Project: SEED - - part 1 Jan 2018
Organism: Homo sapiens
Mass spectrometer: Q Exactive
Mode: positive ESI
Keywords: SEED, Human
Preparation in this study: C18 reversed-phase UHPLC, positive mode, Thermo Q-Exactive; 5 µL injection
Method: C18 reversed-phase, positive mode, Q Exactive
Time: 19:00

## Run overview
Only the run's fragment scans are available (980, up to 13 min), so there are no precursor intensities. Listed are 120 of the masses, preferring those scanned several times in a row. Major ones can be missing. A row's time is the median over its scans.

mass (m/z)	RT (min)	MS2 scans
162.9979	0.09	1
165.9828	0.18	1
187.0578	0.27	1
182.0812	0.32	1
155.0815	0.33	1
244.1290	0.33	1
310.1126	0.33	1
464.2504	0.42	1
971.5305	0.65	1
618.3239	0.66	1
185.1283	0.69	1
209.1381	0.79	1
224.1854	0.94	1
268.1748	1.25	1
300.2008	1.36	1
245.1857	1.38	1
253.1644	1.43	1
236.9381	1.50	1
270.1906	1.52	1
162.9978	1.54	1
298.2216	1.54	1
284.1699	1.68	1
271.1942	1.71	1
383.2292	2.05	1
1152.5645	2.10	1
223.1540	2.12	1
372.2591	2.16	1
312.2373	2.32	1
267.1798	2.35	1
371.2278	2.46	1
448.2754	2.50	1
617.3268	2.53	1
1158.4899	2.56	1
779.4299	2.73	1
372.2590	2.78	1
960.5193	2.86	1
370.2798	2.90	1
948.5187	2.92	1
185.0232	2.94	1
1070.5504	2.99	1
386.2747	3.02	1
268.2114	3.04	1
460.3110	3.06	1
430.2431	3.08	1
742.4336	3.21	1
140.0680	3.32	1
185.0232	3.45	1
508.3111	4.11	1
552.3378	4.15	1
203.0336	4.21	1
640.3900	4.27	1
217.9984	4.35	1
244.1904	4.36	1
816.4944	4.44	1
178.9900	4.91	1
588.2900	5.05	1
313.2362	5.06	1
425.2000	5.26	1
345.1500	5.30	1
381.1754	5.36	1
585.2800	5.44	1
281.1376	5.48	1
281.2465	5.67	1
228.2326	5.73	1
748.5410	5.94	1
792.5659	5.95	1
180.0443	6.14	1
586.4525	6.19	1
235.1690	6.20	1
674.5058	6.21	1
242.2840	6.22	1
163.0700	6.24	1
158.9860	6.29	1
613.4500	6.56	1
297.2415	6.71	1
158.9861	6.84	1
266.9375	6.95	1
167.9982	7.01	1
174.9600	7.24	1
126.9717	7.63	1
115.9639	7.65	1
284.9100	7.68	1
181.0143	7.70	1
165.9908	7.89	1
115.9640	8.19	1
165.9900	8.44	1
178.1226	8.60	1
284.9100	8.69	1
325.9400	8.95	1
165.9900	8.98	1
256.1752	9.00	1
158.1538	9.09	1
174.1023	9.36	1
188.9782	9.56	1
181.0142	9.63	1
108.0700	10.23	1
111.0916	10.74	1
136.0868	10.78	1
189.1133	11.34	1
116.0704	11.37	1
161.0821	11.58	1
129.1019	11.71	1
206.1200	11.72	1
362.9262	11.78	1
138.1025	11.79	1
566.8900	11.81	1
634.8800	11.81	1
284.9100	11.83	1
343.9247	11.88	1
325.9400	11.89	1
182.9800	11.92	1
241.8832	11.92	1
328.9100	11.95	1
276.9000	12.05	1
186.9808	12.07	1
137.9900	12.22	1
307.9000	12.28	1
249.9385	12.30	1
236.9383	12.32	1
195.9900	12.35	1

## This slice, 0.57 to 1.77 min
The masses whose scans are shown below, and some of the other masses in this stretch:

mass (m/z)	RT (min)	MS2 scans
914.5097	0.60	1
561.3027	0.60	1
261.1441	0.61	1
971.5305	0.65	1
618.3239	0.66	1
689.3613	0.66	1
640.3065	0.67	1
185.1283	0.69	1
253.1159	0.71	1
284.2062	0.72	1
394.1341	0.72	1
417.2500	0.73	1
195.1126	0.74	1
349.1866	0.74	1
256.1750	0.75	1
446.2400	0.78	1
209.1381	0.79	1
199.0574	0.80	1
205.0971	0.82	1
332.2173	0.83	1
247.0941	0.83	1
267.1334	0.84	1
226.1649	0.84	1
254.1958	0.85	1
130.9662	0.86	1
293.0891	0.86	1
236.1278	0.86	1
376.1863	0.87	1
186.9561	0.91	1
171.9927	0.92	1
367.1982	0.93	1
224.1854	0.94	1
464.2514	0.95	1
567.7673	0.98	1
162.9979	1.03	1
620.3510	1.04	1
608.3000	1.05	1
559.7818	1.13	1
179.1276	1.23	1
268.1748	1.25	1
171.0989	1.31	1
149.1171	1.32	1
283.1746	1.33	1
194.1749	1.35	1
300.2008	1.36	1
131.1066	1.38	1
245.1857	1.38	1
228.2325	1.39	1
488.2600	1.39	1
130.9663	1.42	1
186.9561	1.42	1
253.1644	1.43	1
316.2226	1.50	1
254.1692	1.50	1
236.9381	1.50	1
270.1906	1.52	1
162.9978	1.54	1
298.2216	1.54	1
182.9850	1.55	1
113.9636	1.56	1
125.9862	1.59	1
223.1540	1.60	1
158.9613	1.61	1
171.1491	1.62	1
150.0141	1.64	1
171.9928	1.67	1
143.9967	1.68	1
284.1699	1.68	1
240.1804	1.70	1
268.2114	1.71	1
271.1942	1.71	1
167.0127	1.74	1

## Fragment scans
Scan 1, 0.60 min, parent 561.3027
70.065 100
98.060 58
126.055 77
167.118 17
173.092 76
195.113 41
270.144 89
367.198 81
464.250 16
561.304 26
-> Likely formula C27H40N6O7 ([M+H]+, ion C27H41N6O7+). (p = 0.99). Likely class: Polypeptides.
Candidates for C27H40N6O7 [M+H]+, with the chance of each: 0.20 O=C(O)CNC(=O)C1CCCN1C(=O)C1CCCN1C(=O)C1CCCN1C(=O)C1CCCN1C(=O)C1CCCN1 (in silico); 0.03 O=C(O)C1CCCN1C(=O)CNC(=O)C1CCCN1C(=O)C1CCCN1C(=O)C1CCCN1C(=O)C1CCCN1 (in silico); 0.77 something else
Fragment ions: 70.065 = C4H8N+; 98.060 = C5H8NO+; 126.055 = C6H8NO2+; 167.118 = C9H15N2O+; 173.092 = C7H13N2O3+; 195.113 = C10H15N2O2+; 270.144 = C12H20N3O4+; 367.198 = C17H27N4O5+; 464.250 = C22H34N5O6+ (loss of C5H7NO); 561.304 = precursor

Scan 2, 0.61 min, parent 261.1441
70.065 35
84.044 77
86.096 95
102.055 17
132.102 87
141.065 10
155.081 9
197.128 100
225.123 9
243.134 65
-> Likely formula C11H20N2O5 ([M+H]+, ion C11H21N2O5+). (p = 0.97). Likely class: Carboxylic acids and derivatives.
Candidates for C11H20N2O5 [M+H]+, with the chance of each: 0.43 glutamylisoleucine, CCC(C)C(NC(=O)C(N)CCC(=O)O)C(=O)O; 0.03 Glu-Leu, CC(C)CC(NC(=O)C(N)CCC(=O)O)C(=O)O; 0.03 gamma-Glu-Ile, CCC(C)C(NC(=O)CCC(N)C(=O)O)C(=O)O; 0.51 something else
Fragment ions: 70.065 = C4H8N+; 84.044 = C4H6NO+; 86.096 = C5H12N+; 102.055 = C4H8NO2+; 132.102 = C6H14NO2+; 141.065 = C6H9N2O2+; 155.081 = C7H11N2O2+; 197.128 = C10H17N2O2+ (loss of CH2O2 + H2O); 225.123 = C11H17N2O3+ (loss of 2 H2O); 243.134 = C11H19N2O4+ (loss of H2O)

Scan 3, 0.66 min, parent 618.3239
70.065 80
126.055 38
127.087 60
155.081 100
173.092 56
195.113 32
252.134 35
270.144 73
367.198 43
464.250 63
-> Likely formula C29H43N7O8 ([M+H]+, ion C29H44N7O8+). (p = 0.92). Likely class: Polypeptides.
Candidates for C29H43N7O8 [M+H]+, with the chance of each: 0.17 NCC(=O)N1CCCC1C(=O)N1CCCC1C(=O)N1CCCC1C(=O)N1CCCC1C(=O)N1CCCC1C(=O)NCC(=O)O (in silico); 0.83 something else
Fragment ions: 70.065 = C4H8N+; 126.055 = C6H8NO2+; 127.087 = C6H11N2O+; 155.081 = C7H11N2O2+; 173.092 = C7H13N2O3+; 195.113 = C10H15N2O2+; 252.134 = C12H18N3O3+; 270.144 = C12H20N3O4+; 367.198 = C17H27N4O5+; 464.250 = C22H34N5O6+

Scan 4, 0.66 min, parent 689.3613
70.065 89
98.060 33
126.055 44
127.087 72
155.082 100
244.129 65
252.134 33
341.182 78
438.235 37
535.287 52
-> Likely formula C32H48N8O9 ([M+H]+, ion C32H49N8O9+). (p = 0.99). Likely class: Polypeptides.
Candidates for C32H48N8O9 [M+H]+, with the chance of each: 0.22 NCC(=O)N1CCCC1C(=O)N1CCCC1C(=O)N1CCCC1C(=O)N1CCCC1C(=O)N1CCCC1C(=O)NC(CCC(N)=O)C(=O)O (in silico); 0.78 something else
Fragment ions: 70.065 = C4H8N+; 98.060 = C5H8NO+; 126.055 = C6H8NO2+; 127.087 = C6H11N2O+; 155.082 = C7H11N2O2+; 244.129 = C10H18N3O4+; 252.134 = C12H18N3O3+; 438.235 = C20H32N5O6+; 535.287 = C25H39N6O7+

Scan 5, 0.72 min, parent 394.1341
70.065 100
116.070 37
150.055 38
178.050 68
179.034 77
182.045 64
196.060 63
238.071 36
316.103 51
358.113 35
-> Likely formula C15H23NO11 ([M+H]+, ion C15H24NO11+). (p = 0.98).
Candidates for C15H23NO11 [M+H]+, with the chance of each: 0.24 CC(=O)NC1C(O)CC(O)(C(=O)O)OC1C(OC(C)=O)C(O)COC(C)=O; 0.07 CC(=O)NC1C(O)CC(O)(C(=O)O)OC1C(O)C(COC(C)=O)OC(C)=O; 0.04 CC(=O)NC(C(O)CC(=O)C(=O)O)C(O)C(OC(C)=O)C(O)COC(C)=O; 0.65 something else
Fragment ions: 70.065 = C4H8N+; 116.070 = C5H10NO2+; 150.055 = C8H8NO2+; 178.050 = C9H8NO3+; 179.034 = C9H7O4+; 182.045 = C8H8NO4+; 196.060 = C9H10NO4+; 316.103 = C13H18NO8+ (loss of C2H6O3); 358.113 = C15H20NO9+ (loss of 2 H2O)

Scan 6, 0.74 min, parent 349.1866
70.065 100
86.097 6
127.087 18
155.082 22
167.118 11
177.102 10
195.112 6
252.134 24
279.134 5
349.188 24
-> Likely formula C17H24N4O4 ([M+H]+, ion C17H25N4O4+). (p = 0.93).
Candidates, with the chance of each: 0.14 O=C1NCC(=O)N2CCCC2C(=O)N2CCCC2C(=O)N2CCCC12 as [M+H]+ (in silico); 0.04 O=C(O)C1CCCN1C(=O)CNC(=O)C1CCCN1C(=O)C1CCCN1 as [M+H-H2O]+ (in silico); 0.82 something else
Fragment ions: 70.065 = C4H8N+; 86.097 = C5H12N+; 127.087 = C6H11N2O+; 155.082 = C7H11N2O2+; 167.118 = C9H15N2O+; 177.102 = C10H13N2O+; 195.112 = C10H15N2O2+; 252.134 = C12H18N3O3+ (loss of C5H7NO); 279.134 = C14H19N2O4+ (loss of C3H6N2); 349.188 = precursor

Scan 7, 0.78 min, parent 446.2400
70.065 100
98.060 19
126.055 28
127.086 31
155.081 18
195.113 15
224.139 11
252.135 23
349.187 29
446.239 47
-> Likely formula C22H31N5O5 ([M+H]+, ion C22H32N5O5+). (p = 0.99). Likely class: Carboxylic acids and derivatives.
Candidates for C22H31N5O5 [M+H]+, with the chance of each: 0.20 O=C1NCC(=O)N2CCCC2C(=O)N2CCCC2C(=O)N2CCCC2C(=O)N2CCCC12 (in silico); 0.80 something else
Fragment ions: 70.065 = C4H8N+; 98.060 = C5H8NO+; 126.055 = C6H8NO2+; 127.086 = C6H11N2O+; 155.081 = C7H11N2O2+; 195.113 = C10H15N2O2+; 224.139 = C11H18N3O2+; 252.135 = C12H18N3O3+; 349.187 = C17H25N4O4+ (loss of C5H7NO); 446.239 = precursor

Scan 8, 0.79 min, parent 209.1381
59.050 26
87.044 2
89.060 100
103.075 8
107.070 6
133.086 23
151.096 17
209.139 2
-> The ion is C9H21O5+. (p = 1.00). Likely class: Organooxygen compounds.
Fragment ions: 59.050 = C3H7O+; 89.060 = C4H9O2+; 103.075 = C5H11O2+; 107.070 = C4H11O3+; 133.086 = C6H13O3+ (loss of C3H8O2); 151.096 = C6H15O4+ (loss of C3H6O); 209.139 = precursor

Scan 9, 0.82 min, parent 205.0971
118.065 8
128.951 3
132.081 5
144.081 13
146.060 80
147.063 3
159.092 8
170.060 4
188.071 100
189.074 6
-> Putatively Tryptophan (C11H12N2O2, [M+H]+): c1ccc2[nH]cc(CC(N)C(=O)O)c2c1 Alternative with the same formula: O=C(O)CNCc1c[nH]c2ccccc12.
Fragment ions: 118.065 = C8H8N+ (loss of C3H5NO2); 132.081 = C9H10N+ (loss of C2H3NO2); 144.081 = C10H10N+ (loss of CH3NO2); 146.060 = C9H8NO+ (loss of C2H5NO); 159.092 = C10H11N2+ (loss of CH2O2); 170.060 = C11H8NO+ (loss of H2O + NH3); 188.071 = C11H10NO2+ (loss of NH3)

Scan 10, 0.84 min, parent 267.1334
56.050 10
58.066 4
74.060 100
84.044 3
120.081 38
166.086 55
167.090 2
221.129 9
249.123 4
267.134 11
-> Neutral formula C13H18N2O4 ([M+H]+); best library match H-Thr-Phe-OH, SMILES CC(O)C(N)C(=O)NC(Cc1ccccc1)C(=O)O. Compound class: Organic acids and derivatives > Carboxylic acids and derivatives.
Fragment ions: 56.050 = C3H6N+; 58.066 = C3H8N+; 74.060 = C3H8NO+; 84.044 = C4H6NO+; 120.081 = C8H10N+ phenylalanine immonium; 166.086 = C9H12NO2+ (*NC(Cc1ccccc1)C(=O)O); 221.129 = C12H17N2O2+ (loss of CH2O2); 249.123 = C13H17N2O3+ (loss of H2O); 267.134 = precursor

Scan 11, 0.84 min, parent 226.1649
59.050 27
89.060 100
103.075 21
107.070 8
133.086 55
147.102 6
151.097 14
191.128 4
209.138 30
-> Likely formula C9H20O5 ([M+NH4]+, ion C9H24NO5+). (p = 1.00). Likely class: Organooxygen compounds.
Candidates for C9H20O5 [M+NH4]+, with the chance of each: 0.45 COCCOCCOCCOCCO; 0.05 3-[2-[2-(2-hydroxyethoxy)ethoxy]ethoxy]propan-1-ol, OCCCOCCOCCOCCO (in silico); 0.03 1-[2-[2-(2-hydroxyethoxy)ethoxy]ethoxy]propan-2-ol, CC(O)COCCOCCOCCO (in silico); 0.47 something else
Fragment ions: 59.050 = C3H7O+; 89.060 = C4H9O2+; 103.075 = C5H11O2+; 107.070 = C4H11O3+; 133.086 = C6H13O3+; 147.102 = C7H15O3+; 151.097 = C6H15O4+ (loss of C3H9NO); 209.138 = C9H21O5+ (loss of NH3)

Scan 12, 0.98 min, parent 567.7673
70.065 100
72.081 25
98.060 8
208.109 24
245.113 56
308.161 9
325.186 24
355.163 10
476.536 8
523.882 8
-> Low-mass fragments fit 72.081 C4H10N+, 70.065 C4H8N+. No confident formula. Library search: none.

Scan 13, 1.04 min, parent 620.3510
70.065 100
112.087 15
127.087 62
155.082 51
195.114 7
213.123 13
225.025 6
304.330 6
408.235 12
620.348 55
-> Likely formula C28H45N9O7 ([M+H]+, ion C28H46N9O7+). (p = 0.99).
Candidates for C28H45N9O7 [M+H]+, with the chance of each: 0.36 NCC(=O)N1CCCC1C(=O)NC(CCCN=C(N)N)C(=O)N1CCCC1C(=O)N1CCCC1C(=O)N1CCCC1C(=O)O; 0.64 something else
Fragment ions: 70.065 = C4H8N+; 112.087 = C5H10N3+; 127.087 = C6H11N2O+; 155.082 = C7H11N2O2+; 213.123 = C10H17N2O3+; 225.025 = C7H5N4O5+; 408.235 = C18H30N7O4+; 620.348 = precursor

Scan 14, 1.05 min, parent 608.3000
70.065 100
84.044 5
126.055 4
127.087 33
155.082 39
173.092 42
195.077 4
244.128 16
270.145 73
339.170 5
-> Likely formula C27H41N7O9 ([M+H]+, ion C27H42N7O9+). (p = 0.94). Likely class: Polypeptides.
Fragment ions: 70.065 = C4H8N+; 84.044 = C4H6NO+; 126.055 = C6H8NO2+; 127.087 = C6H11N2O+; 155.082 = C7H11N2O2+; 173.092 = C7H13N2O3+; 195.077 = C9H11N2O3+; 244.128 = C10H18N3O4+; 270.145 = C12H20N3O4+; 339.170 = C20H23N2O3+

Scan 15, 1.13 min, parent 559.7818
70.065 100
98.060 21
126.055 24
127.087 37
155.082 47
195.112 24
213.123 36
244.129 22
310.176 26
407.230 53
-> Low-mass fragments fit 155.082 C7H11N2O2+, 127.087 C6H11N2O+, 126.055 C6H8NO2+, 98.060 C5H8NO+, 70.065 C4H8N+. No confident formula. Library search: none.

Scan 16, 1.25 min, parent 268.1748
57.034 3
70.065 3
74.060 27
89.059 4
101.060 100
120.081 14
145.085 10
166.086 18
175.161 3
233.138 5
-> The ion is C11H26NO6+. (p = 1.00).
Fragment ions: 89.059 = C4H9O2+; 101.060 = C5H9O2+; 145.085 = C7H13O3+; 166.086 = C9H12NO2+; 233.138 = C11H21O5+ (loss of H2O + NH3)

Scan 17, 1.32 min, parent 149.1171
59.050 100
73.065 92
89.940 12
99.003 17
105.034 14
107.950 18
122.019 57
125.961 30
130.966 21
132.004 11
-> Likely formula C7H16O3 ([M+H]+, ion C7H17O3+). (p = 0.94). Likely class: Organooxygen compounds.
Fragment ions: 59.050 = C3H7O+ (loss of C4H10O2); 73.065 = C4H9O+ (loss of C3H8O2)

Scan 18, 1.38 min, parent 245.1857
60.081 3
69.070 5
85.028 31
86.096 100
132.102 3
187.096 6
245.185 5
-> Tentatively Leucylleucine, CC(C)CC(N)C(=O)NC(CC(C)C)C(=O)O or a related isomer (C12H24N2O3, [M+H]+). (p = 0.56). Likely class: Carboxylic acids and derivatives.
Fragment ions: 69.070 = C5H9+; 85.028 = C4H5O2+; 86.096 = C5H12N+; 245.185 = precursor

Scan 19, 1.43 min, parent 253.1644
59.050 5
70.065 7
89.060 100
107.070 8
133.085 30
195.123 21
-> Likely formula C11H24O6 ([M+H]+, ion C11H25O6+). (p = 0.99). Likely class: Organooxygen compounds.
Candidates for C11H24O6 [M+H]+, with the chance of each: 0.11 CC(CO)OCCOCCOCCOCCO (in silico); 0.89 something else
Fragment ions: 59.050 = C3H7O+; 89.060 = C4H9O2+; 107.070 = C4H11O3+; 133.085 = C6H13O3+; 195.123 = C8H19O5+ (loss of C3H6O)

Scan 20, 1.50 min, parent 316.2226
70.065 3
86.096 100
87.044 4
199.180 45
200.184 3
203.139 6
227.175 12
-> Likely formula C15H29N3O4 ([M+H]+, ion C15H30N3O4+). (p = 1.00). Likely class: Polypeptides.
Candidates for C15H29N3O4 [M+H]+, with the chance of each: 0.09 Ile-Ile-Ala, CCC(C)C(N)C(=O)NC(C(=O)NC(C)C(=O)O)C(C)CC; 0.06 Leu-Leu-Ala, CC(C)CC(N)C(=O)NC(CC(C)C)C(=O)NC(C)C(=O)O; 0.06 Ile-Leu-Ala, CCC(C)C(N)C(=O)NC(CC(C)C)C(=O)NC(C)C(=O)O; 0.05 Leu-Ile-Ala, CCC(C)C(NC(=O)C(N)CC(C)C)C(=O)NC(C)C(=O)O; 0.74 something else
Fragment ions: 86.096 = C5H12N+; 87.044 = C4H7O2+; 199.180 = C11H23N2O+; 203.139 = C9H19N2O3+; 227.175 = C12H23N2O2+ (loss of C3H7NO2)

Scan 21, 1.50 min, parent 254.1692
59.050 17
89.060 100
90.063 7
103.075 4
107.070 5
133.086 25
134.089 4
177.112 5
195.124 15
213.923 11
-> Low-mass fragments fit 133.086 C6H13O3+, 107.070 C4H11O3+, 89.060 C4H9O2+. No confident formula. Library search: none.

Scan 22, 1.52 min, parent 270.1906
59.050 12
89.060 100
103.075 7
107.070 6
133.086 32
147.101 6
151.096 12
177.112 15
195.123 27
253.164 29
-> Likely formula C11H24O6 ([M+NH4]+, ion C11H28NO6+). (p = 0.99). Likely class: Organooxygen compounds.
Candidates for C11H24O6 [M+NH4]+, with the chance of each: 0.10 CC(CO)OCCOCCOCCOCCO (in silico); 0.10 CC(O)COCCOCCOCCOCCO; 0.07 2,5,8,11,14-Pentaoxahexadecan-16-ol, COCCOCCOCCOCCOCCO; 0.73 something else
Fragment ions: 59.050 = C3H7O+; 89.060 = C4H9O2+; 103.075 = C5H11O2+; 107.070 = C4H11O3+; 133.086 = C6H13O3+; 147.101 = C7H15O3+; 151.096 = C6H15O4+; 177.112 = C8H17O4+; 195.123 = C8H19O5+ (loss of C3H9NO); 253.164 = C11H25O6+ (loss of NH3)

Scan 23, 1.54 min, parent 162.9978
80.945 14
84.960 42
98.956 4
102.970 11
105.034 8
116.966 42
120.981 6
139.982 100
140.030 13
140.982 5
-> Reads as inorganic or metal-containing ion. A better scan would help confirm this. (p = 0.78)

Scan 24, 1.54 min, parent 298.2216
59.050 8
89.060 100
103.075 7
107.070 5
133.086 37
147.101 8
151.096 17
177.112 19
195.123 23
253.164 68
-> Tentative composition C13H32NO6+. (p = 0.61).
Fragment ions: 59.050 = C3H7O+; 89.060 = C4H9O2+; 103.075 = C5H11O2+; 107.070 = C4H11O3+; 133.086 = C6H13O3+; 147.101 = C7H15O3+; 151.096 = C6H15O4+; 195.123 = C8H19O5+; 253.164 = C11H25O6+ (loss of C2H7N)

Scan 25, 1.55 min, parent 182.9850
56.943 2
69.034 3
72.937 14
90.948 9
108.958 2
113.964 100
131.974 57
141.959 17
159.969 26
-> Reads as inorganic or metal-containing ion. (p = 0.80)

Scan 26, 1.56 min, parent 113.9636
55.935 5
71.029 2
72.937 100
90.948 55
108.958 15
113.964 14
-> Likely iron adduct ion: FeC2H4NO+. (p = 0.97)

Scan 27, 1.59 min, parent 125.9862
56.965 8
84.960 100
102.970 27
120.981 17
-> Likely calcium adduct ion: CaC3H4NO2+. (p = 0.65)

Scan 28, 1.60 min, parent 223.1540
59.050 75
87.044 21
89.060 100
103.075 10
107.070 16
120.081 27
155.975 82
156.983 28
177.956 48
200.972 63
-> Low-mass fragments fit 120.081 C8H10N+, 107.070 C4H11O3+, 89.060 C4H9O2+, 59.050 C3H7O+. No confident formula. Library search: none.

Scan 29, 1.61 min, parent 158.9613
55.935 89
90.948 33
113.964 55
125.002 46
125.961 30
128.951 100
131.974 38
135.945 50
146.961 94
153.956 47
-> Reads as salt cluster ion. (p = 0.80)

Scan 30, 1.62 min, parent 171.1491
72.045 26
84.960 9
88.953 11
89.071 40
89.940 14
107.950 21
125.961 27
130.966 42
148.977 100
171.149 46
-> Tentative composition C9H19N2O+. Much of the strong signal is not assigned to this ion.

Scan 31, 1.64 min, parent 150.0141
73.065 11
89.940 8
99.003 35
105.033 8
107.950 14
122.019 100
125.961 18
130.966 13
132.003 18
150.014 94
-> Precursor loses H2O to 132.003, CO to 122.019. No confident formula. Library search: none.

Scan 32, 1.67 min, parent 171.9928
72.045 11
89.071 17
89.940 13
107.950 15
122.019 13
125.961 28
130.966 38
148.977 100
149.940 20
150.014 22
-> Reads as inorganic or metal-containing ion. (p = 0.80)

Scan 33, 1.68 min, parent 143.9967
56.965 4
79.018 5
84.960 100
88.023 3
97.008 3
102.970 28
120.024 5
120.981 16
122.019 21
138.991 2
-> Reads as inorganic or metal-containing ion. (p = 0.80)

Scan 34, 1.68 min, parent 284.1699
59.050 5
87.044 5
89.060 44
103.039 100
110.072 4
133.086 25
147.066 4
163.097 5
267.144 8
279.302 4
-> Likely formula C11H22O7 ([M+NH4]+, ion C11H26NO7+). (p = 0.94). Likely class: Carboxylic acids and derivatives.
Fragment ions: 59.050 = C3H7O+; 87.044 = C4H7O2+; 89.060 = C4H9O2+; 103.039 = C4H7O3+; 133.086 = C6H13O3+; 163.097 = C7H15O4+; 267.144 = C11H23O7+ (loss of NH3)

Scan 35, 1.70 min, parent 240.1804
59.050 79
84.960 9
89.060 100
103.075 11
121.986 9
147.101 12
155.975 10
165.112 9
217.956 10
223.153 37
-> [M+NH4]+ of C10H22O5, probably Tetraglyme, COCCOCCOCCOCCOC. A better scan would help confirm this. (p = 0.81).
Candidates for C10H22O5 [M+NH4]+, with the chance of each: 0.81 Tetraglyme, COCCOCCOCCOCCOC; 0.19 something else
Fragment ions: 59.050 = C3H7O+; 89.060 = C4H9O2+ (*COCCOC); 103.075 = C5H11O2+ (*CCOCCOC); 147.101 = C7H15O3+ (*CCOCCOCCOC); 165.112 = C7H17O4+ (*OCCOCCOCCOC); 223.153 = C10H23O5+ (loss of NH3)

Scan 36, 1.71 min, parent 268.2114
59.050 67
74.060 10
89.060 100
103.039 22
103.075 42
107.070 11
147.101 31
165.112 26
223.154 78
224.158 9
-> Tentative composition C12H30NO5+. This spectrum alone may not be enough to confirm it. (p = 0.63).
Fragment ions: 59.050 = C3H7O+; 89.060 = C4H9O2+; 103.039 = C4H7O3+; 103.075 = C5H11O2+; 107.070 = C4H11O3+; 147.101 = C7H15O3+; 165.112 = C7H17O4+; 223.154 = C10H23O5+ (loss of C2H7N)

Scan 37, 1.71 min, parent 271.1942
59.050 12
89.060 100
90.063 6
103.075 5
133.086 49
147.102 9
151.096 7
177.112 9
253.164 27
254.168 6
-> Tentative composition C11H28NO6+. What was isolated is the M+1 isotope of that ion. (p = 0.51)

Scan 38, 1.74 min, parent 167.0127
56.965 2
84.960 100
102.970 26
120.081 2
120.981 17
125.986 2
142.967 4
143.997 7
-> Reads as inorganic or metal-containing ion. (p = 0.80)

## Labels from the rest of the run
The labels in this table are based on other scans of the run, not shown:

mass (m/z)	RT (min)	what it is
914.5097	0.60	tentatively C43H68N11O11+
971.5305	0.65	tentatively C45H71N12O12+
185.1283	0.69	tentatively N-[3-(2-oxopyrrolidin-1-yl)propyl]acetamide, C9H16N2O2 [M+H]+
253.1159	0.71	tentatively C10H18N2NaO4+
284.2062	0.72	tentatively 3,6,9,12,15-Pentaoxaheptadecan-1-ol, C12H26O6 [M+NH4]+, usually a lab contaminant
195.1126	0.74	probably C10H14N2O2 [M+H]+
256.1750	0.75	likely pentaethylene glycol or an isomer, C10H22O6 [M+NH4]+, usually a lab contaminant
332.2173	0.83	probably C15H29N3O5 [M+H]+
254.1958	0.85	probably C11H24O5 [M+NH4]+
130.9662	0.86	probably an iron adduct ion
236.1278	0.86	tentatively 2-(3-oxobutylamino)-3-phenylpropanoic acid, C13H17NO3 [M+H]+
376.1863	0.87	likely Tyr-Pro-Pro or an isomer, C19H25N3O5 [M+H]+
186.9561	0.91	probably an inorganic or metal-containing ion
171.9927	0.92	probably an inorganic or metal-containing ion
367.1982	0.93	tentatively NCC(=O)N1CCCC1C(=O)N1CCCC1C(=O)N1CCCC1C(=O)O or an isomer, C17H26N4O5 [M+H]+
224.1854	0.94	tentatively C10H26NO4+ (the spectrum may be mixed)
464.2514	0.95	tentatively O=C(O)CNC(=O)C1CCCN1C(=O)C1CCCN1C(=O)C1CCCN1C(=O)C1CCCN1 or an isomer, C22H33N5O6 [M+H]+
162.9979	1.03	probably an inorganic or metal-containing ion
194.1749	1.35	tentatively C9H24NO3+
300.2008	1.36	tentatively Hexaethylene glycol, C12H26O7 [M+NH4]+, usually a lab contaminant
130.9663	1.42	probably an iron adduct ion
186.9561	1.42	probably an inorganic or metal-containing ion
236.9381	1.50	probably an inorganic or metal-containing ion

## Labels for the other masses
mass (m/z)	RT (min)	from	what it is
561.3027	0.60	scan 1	probably C27H40N6O7 [M+H]+
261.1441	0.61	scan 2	probably C11H20N2O5 [M+H]+
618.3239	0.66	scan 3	probably C29H43N7O8 [M+H]+
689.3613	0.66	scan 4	probably C32H48N8O9 [M+H]+
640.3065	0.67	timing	probably [M+Na]+ of the molecule that gives 618.3239 (C29H43N7O8)
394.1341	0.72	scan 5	probably C15H23NO11 [M+H]+
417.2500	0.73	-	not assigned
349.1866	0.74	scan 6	probably C17H24N4O4 [M+H]+
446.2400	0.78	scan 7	probably C22H31N5O5 [M+H]+
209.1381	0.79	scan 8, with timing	probably [M+H]+ of the molecule that gives 226.1649 (C9H20O5)
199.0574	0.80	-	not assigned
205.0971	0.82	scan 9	putatively Tryptophan or an isomer, C11H12N2O2 [M+H]+
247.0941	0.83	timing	probably [M+K]+ of the molecule that gives 226.1649 (C9H20O5)
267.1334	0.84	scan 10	putatively H-Thr-Phe-OH, C13H18N2O4 [M+H]+
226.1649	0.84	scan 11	probably C9H20O5 [M+NH4]+
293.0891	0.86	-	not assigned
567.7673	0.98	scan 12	not assigned
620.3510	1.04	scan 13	probably C28H45N9O7 [M+H]+
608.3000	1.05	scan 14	probably C27H41N7O9 [M+H]+
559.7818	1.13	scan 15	not assigned
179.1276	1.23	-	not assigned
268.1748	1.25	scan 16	C11H26NO6+
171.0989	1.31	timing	probably [M+Na]+ of the molecule that gives 149.1171 (C7H16O3)
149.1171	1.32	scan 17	probably C7H16O3 [M+H]+
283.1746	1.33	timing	probably [M+H]+ of the molecule that gives 300.2008 (tentatively Hexaethylene glycol), usually a lab contaminant
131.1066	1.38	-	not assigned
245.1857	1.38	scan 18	tentatively Leucylleucine or an isomer, C12H24N2O3 [M+H]+
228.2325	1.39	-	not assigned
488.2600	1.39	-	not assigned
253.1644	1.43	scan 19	probably C11H24O6 [M+H]+
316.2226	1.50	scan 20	probably C15H29N3O4 [M+H]+
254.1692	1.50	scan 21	not assigned
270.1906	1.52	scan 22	probably C11H24O6 [M+NH4]+
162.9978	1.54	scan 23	probably an inorganic or metal-containing ion
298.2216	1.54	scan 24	tentatively C13H32NO6+
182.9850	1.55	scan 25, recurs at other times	probably an inorganic or metal-containing ion (perhaps background, or a peak's tail)
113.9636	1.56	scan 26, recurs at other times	probably an iron adduct ion (perhaps background, or a peak's tail)
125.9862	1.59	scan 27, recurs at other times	probably a calcium adduct ion (perhaps background, or a peak's tail)
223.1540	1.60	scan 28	not assigned
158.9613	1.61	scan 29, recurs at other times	probably a salt cluster ion (perhaps background, or a peak's tail)
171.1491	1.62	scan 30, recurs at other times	tentatively C9H19N2O+ (the spectrum may be mixed) (perhaps background, or a peak's tail)
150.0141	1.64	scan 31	not assigned
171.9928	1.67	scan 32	probably an inorganic or metal-containing ion
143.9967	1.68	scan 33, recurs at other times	probably an inorganic or metal-containing ion (perhaps background, or a peak's tail)
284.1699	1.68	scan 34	probably C11H22O7 [M+NH4]+
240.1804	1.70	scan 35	likely Tetraglyme, C10H22O5 [M+NH4]+, usually a lab contaminant
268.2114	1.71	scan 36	tentatively C12H30NO5+
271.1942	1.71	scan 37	perhaps an isotope peak of C11H28NO6+
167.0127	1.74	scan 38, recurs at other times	probably an inorganic or metal-containing ion (perhaps background, or a peak's tail)

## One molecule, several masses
- At 0.66 min, 2 masses probably come from one molecule, C29H43N7O8: 618.3239 [M+H]+ and 640.3065 [M+Na]+.
- At 0.84 min, 3 masses probably come from one molecule, C9H20O5: 226.1649 [M+NH4]+, 209.1381 [M+H]+ and 247.0941 [M+K]+.
- At 1.32 min, 2 masses probably come from one molecule, C7H16O3: 149.1171 [M+H]+ and 171.0989 [M+Na]+.
- At 1.36 min, 2 masses probably come from one molecule, tentatively Hexaethylene glycol (C12H26O7), usually a lab contaminant: 300.2008 [M+NH4]+ and 283.1746 [M+H]+.